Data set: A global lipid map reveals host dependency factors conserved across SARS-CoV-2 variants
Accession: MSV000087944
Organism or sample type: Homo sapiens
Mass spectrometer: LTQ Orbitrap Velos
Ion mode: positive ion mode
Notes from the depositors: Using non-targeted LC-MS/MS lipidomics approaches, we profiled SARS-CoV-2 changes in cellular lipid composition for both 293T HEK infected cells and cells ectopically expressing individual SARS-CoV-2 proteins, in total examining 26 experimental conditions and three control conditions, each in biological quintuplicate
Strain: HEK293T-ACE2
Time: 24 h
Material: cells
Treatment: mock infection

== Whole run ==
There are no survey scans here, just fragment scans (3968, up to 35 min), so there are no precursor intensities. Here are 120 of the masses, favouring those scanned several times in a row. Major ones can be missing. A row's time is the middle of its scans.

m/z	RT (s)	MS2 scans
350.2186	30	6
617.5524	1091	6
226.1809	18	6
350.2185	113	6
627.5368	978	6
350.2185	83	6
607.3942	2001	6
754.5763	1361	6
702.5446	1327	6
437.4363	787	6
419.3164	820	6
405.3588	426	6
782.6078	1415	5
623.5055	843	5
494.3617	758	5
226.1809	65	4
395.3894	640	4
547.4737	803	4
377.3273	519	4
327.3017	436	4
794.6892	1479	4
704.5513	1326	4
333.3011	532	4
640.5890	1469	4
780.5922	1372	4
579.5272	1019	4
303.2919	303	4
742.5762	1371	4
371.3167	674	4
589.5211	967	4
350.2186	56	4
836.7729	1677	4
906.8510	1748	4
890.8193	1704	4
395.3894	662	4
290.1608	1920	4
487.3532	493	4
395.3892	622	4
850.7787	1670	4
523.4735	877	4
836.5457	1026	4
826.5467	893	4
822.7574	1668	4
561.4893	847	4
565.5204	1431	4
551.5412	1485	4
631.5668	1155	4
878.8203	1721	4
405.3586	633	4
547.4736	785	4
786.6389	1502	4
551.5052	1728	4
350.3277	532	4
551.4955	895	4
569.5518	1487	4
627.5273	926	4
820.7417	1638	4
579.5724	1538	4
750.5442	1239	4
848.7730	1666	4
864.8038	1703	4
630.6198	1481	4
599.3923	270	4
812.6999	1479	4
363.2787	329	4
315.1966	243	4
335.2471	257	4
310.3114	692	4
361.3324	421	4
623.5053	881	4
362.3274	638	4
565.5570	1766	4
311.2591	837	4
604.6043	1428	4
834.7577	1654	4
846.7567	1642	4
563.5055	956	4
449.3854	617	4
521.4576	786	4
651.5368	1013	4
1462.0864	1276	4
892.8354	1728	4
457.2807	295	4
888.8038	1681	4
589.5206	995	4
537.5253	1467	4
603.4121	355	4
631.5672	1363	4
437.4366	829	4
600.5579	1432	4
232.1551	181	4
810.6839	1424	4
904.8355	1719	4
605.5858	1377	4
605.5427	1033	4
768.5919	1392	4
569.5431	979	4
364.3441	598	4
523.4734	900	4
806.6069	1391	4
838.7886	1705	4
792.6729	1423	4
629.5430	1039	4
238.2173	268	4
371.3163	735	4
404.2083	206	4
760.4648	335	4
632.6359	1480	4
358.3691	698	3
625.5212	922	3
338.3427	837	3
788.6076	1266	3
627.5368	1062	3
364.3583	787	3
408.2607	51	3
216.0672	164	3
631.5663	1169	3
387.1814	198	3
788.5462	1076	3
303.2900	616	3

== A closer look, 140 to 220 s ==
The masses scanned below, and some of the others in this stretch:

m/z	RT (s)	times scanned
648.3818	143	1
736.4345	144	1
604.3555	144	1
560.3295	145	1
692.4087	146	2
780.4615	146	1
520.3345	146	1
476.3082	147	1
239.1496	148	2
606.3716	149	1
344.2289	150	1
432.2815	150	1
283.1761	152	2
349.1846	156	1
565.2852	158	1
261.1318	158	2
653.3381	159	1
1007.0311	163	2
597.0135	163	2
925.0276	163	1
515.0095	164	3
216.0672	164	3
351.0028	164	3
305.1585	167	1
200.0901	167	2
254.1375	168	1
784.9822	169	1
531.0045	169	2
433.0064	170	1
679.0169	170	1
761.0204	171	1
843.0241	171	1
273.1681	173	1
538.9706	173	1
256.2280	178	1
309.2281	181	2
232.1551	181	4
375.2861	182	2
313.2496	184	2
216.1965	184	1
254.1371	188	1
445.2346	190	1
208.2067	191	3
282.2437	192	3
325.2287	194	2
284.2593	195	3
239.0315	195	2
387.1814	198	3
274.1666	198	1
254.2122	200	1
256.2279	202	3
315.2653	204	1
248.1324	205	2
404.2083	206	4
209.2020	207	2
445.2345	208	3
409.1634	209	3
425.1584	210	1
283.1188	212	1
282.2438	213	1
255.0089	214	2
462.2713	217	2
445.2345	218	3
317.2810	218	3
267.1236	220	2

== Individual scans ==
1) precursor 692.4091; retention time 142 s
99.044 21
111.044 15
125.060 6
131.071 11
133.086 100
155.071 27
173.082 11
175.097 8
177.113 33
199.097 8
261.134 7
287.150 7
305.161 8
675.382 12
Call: Tentative composition C30H62NO16+. (p = 0.52).
Annotated peaks: 675.382 C30H59O16+ (NH3 lost) | 305.161 C14H25O7+ | 287.150 C14H23O6+ | 261.134 C12H21O6+ | 199.097 C10H15O4+ | 177.113 C8H17O4+ | 175.097 C8H15O4+ | 173.082 C8H13O4+ | 155.071 C8H11O3+ | 133.086 C6H13O3+ | 131.071 C6H11O3+ | 125.060 C7H9O2+ | 111.044 C6H7O2+ | 99.044 C5H7O2+

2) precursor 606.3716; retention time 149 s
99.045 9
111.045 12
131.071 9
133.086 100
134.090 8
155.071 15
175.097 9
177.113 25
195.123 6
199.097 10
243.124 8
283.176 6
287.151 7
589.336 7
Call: Fragments with one fitting formula: 155.071 C8H11O3+, 133.086 C6H13O3+, 131.071 C6H11O3+, 111.045 C6H7O2+, 99.045 C5H7O2+. Possible markers: 133.086 (polyethylene glycol unit). No formula scored well. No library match.

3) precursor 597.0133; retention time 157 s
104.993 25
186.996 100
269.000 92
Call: Likely salt cluster ion: C14H21O14Na8+. (p = 0.94)

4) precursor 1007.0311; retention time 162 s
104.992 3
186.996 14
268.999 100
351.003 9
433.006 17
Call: Likely salt cluster ion: C24H36O24Na13+. (p = 0.54)

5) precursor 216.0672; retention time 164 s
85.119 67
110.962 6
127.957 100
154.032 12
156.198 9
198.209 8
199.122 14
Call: Tentative composition C7H15NNaO3S+. This scan alone may not settle the call. Much of the strong signal is not assigned to this ion.

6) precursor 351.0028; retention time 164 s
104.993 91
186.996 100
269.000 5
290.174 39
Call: Likely salt cluster ion: C8H12O8Na5+. (p = 0.70)

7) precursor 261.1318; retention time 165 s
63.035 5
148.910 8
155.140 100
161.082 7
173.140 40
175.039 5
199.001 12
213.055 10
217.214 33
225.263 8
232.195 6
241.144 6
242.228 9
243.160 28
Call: Tentative composition C10H22NaO6+. This scan alone may not settle the call.

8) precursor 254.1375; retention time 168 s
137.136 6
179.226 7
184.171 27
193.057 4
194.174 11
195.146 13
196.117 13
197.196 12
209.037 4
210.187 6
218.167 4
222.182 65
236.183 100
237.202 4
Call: Tentative composition C11H21NNaO4+. Another ion of the same compound would help confirm this. Much of the strong signal is not assigned to this ion.

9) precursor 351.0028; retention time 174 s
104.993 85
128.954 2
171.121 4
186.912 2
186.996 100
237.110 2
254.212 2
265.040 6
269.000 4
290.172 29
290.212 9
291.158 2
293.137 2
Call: Likely salt cluster ion: C8H12O8Na5+. (p = 0.70)

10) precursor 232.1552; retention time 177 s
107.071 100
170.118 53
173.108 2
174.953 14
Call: Tentative composition C11H22NO4+. (p = 0.64).
Annotated peaks: 170.118 C9H16NO2+ (C2H6O2 lost) | 107.071 C4H11O3+

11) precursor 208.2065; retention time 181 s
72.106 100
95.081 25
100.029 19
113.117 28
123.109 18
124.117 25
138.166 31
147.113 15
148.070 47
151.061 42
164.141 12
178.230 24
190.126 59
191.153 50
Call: Tentative composition C14H26N+. This scan alone may not settle the call. Much of the strong signal is not assigned to this ion.

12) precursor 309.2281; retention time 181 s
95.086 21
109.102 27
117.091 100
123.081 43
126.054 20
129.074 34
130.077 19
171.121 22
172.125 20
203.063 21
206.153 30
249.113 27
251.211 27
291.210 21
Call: Tentatively PPG (5), CC(O)COC(C)COC(C)COC(C)COC(C)CO (C15H32O6, [M+H]+). This scan alone may not settle the call. (p = 0.53).
Candidates for C15H32O6 [M+H]+, with the chance of each: PPG (5), CC(O)COC(C)COC(C)COC(C)COC(C)CO 53% | CC(O)COC(C)COCC(C)OCC(C)OCC(C)O 4% | CC(O)COCC(C)OC(C)COCC(C)OC(C)CO 4% | none of these 39%
Annotated peaks: 123.081 C8H11O+ | 117.091 C6H13O2+ | 109.102 C8H13+ | 95.086 C7H11+

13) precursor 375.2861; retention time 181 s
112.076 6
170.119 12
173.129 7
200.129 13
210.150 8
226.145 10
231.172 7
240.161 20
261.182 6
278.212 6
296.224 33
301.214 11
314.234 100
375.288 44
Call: Tentative composition C19H39N2O5+. Another ion of the same compound would help confirm this. (p = 0.81).
Annotated peaks: 375.288 C19H39N2O5+ (precursor) | 314.234 C17H32NO4+ (C2H7NO lost) | 301.214 C15H29N2O4+ (C4H10O lost) | 296.224 C17H30NO3+ | 278.212 C17H28NO2+ | 261.182 C12H25N2O4+ | 231.172 C11H23N2O3+ | 200.129 C10H18NO3+ | 173.129 C8H17N2O2+ | 170.119 C9H16NO2+ | 112.076 C6H10NO+

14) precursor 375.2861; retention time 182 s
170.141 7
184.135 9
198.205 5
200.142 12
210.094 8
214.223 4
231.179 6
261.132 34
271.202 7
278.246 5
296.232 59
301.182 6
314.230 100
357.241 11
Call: Tentative composition C19H39N2O5+. Another ion of the same compound would help confirm this.

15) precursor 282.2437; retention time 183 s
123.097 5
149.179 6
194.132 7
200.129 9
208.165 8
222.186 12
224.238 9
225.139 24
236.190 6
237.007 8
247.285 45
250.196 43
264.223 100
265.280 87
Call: Tentative composition C17H32NO2+. Much of the strong signal is not assigned to this ion.

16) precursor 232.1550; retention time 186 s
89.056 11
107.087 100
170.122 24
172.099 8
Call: Tentative composition C11H22NO4+. Much of the strong signal is not assigned to this ion.

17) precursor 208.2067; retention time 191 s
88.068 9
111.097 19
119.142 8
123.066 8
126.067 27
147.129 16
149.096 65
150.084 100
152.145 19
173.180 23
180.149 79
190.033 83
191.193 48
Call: Tentative composition C14H26N+. Much of the strong signal is not assigned to this ion.

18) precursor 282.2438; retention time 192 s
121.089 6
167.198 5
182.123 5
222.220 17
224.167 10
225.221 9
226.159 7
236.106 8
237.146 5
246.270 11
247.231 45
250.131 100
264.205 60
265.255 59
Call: Tentative composition C17H32NO2+. Much of the strong signal is not assigned to this ion.

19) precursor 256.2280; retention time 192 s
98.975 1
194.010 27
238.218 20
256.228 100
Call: Composition C15H30NO2+; not identified further.

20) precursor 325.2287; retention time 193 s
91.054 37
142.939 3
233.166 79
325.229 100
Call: Likely Denatonium, CC[N+](CC)(CC(=O)Nc1c(C)cccc1C)Cc1ccccc1 (C21H29N2O, [M]+). (p = 0.70).
Candidates for C21H29N2O [M]+, with the chance of each: Denatonium, CC[N+](CC)(CC(=O)Nc1c(C)cccc1C)Cc1ccccc1 70% | CCCCCCCCNC(=O)c1ccc[n+](Cc2ccccc2)c1 (in silico) 3% | none of these 27%
Annotated peaks: 325.229 C21H29N2O+ (precursor) | 233.166 C14H21N2O+ (C7H8 lost) | 91.054 C7H7+ benzyl/tropylium

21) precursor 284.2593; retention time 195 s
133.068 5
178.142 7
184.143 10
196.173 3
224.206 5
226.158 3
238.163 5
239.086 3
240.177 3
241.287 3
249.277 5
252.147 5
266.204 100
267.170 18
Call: Tentative composition C17H34NO2+. Much of the strong signal is not assigned to this ion.

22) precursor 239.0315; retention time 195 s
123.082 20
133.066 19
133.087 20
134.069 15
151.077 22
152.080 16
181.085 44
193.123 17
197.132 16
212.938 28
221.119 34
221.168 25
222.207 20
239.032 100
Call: No formula scored well. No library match.

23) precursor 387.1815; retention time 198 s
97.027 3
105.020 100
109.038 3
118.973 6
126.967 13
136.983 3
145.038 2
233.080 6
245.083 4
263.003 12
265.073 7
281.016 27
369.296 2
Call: Tentative composition C22H27O6+. This scan alone may not settle the call. Much of the strong signal is not assigned to this ion.

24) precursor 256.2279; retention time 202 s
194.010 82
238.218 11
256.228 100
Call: Composition C15H30NO2+; not identified further. This scan alone may not settle the call.

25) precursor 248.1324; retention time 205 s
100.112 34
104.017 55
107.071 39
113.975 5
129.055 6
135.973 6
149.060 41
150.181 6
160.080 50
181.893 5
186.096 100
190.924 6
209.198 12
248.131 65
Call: Likely formula C11H21NO3S ([M+H]+, ion C11H22NO3S+). (p = 0.79).
Candidates for C11H21NO3S [M+H]+, with the chance of each: OCCOCCOC(=S)NC1CCCCC1 (in silico) 21% | none of these 79%
Annotated peaks: 248.131 C11H22NO3S+ (precursor) | 186.096 C9H16NOS+ (C2H6O2 lost) | 160.080 C7H14NOS+ (C4H8O2 lost) | 129.055 C6H9O3+ | 107.071 C4H11O3+ | 104.017 C3H6NOS+ | 100.112 C6H14N+

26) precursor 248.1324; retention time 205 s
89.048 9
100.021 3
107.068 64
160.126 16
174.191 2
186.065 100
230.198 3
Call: Tentative composition C11H22NO3S+. This scan alone may not settle the call. Much of the strong signal is not assigned to this ion.

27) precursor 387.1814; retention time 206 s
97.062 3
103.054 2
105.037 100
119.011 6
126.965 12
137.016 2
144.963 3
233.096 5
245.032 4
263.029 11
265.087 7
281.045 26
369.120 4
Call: Tentative composition C22H27O6+. Much of the strong signal is not assigned to this ion.

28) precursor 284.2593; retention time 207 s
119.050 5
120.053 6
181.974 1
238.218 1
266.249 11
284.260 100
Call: Likely formula C17H33NO2 ([M+H]+, ion C17H34NO2+). (p = 0.71).
Candidates for C17H33NO2 [M+H]+, with the chance of each: C=CCCCCCCCCCNCCCCCC(=O)O (in silico) 7% | CCCCCCCCCCC=CCNCCCC(=O)O 4% | none of these 89%
Annotated peaks: 284.260 C17H34NO2+ (precursor) | 266.249 C17H32NO+ (H2O lost) | 238.218 C15H28NO+ (C2H6O lost)

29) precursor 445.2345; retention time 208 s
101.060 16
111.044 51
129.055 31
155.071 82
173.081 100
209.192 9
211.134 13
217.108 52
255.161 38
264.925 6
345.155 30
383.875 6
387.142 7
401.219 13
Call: Fragments with one fitting formula: 155.071 C8H11O3+, 129.055 C6H9O3+, 111.044 C6H7O2+, 101.060 C5H9O2+. Candidate ion formulas, none certain: C24H33N2O6+, score 0.39. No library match.

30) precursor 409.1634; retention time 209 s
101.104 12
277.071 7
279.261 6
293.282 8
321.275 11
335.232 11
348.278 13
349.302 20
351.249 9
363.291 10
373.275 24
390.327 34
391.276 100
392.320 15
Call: Tentative composition C22H26NaO6+. Much of the strong signal is not assigned to this ion.

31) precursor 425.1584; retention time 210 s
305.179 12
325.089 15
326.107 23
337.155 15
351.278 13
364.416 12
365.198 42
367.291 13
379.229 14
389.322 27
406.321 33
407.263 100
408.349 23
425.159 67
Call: No formula scored well. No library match.

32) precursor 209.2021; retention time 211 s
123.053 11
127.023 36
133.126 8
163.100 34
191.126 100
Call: Tentative composition C13H25N2+. This scan alone may not settle the call. Much of the strong signal is not assigned to this ion.

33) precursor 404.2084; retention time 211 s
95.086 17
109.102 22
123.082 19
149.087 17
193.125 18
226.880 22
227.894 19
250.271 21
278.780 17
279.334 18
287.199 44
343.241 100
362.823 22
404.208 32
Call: Fragments with one fitting formula: 123.082 C8H11O+, 109.102 C8H13+, 95.086 C7H11+. No formula scored well. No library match.

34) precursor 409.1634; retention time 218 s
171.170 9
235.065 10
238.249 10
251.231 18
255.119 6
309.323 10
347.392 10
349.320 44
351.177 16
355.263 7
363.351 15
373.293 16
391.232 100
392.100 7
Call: Tentative composition C22H26NaO6+.

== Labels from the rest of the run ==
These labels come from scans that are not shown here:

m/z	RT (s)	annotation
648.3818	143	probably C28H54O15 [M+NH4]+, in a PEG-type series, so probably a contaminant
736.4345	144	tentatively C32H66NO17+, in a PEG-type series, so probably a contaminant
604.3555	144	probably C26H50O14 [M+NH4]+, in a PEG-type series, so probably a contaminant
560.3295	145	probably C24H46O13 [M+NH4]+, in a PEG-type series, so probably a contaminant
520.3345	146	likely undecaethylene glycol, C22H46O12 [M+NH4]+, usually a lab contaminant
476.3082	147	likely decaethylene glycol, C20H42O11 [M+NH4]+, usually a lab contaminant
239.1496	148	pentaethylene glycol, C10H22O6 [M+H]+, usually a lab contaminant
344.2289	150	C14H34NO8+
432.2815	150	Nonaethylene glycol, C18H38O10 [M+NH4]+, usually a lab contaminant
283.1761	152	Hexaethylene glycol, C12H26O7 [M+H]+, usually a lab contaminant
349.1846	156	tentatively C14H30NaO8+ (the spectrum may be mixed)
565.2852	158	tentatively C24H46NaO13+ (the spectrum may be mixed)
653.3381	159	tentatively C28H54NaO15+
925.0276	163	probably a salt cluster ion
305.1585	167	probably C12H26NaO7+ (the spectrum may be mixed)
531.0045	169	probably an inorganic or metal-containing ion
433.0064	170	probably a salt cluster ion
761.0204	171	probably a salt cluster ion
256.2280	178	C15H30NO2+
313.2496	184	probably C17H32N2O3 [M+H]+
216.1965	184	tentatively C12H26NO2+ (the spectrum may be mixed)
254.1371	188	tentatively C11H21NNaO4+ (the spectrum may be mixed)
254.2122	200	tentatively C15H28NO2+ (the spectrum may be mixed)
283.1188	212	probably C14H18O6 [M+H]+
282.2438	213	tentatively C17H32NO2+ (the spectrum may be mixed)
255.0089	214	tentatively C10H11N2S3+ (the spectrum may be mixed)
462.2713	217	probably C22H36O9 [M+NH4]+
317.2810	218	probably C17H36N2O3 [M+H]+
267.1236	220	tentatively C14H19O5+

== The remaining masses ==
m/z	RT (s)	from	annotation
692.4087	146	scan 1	tentatively C30H62NO16+, in a PEG-type series, so probably a contaminant
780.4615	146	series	likely a PEG-type polymer or detergent, in a series with steps of C2H4O
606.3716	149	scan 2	unknown
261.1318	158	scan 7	tentatively C10H22NaO6+
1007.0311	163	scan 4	probably a salt cluster ion
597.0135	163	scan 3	probably a salt cluster ion
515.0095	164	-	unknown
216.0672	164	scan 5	tentatively C7H15NNaO3S+ (the spectrum may be mixed)
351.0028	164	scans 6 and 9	probably a salt cluster ion
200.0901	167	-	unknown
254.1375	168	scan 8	tentatively C11H21NNaO4+ (the spectrum may be mixed)
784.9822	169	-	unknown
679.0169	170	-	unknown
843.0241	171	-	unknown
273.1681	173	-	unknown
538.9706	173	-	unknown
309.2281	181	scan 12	tentatively PPG (5), C15H32O6 [M+H]+, usually a lab contaminant
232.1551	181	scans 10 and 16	tentatively C11H22NO4+
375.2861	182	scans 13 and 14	tentatively C19H39N2O5+
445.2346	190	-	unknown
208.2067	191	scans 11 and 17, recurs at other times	tentatively C14H26N+ (the spectrum may be mixed) (perhaps background, or a peak's tail)
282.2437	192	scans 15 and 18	tentatively C17H32NO2+ (the spectrum may be mixed)
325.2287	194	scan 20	likely Denatonium, C21H29N2O [M]+, usually a lab contaminant
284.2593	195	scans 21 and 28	probably C17H33NO2 [M+H]+
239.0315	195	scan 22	unknown
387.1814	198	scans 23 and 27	tentatively C22H27O6+ (the spectrum may be mixed)
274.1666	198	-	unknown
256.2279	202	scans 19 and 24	probably C15H30NO2+
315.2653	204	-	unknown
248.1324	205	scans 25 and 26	probably C11H21NO3S [M+H]+
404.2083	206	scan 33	unknown
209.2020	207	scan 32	tentatively C13H25N2+ (the spectrum may be mixed)
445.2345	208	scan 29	unknown
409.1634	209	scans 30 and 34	tentatively C22H26NaO6+ (the spectrum may be mixed)
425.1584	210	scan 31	unknown
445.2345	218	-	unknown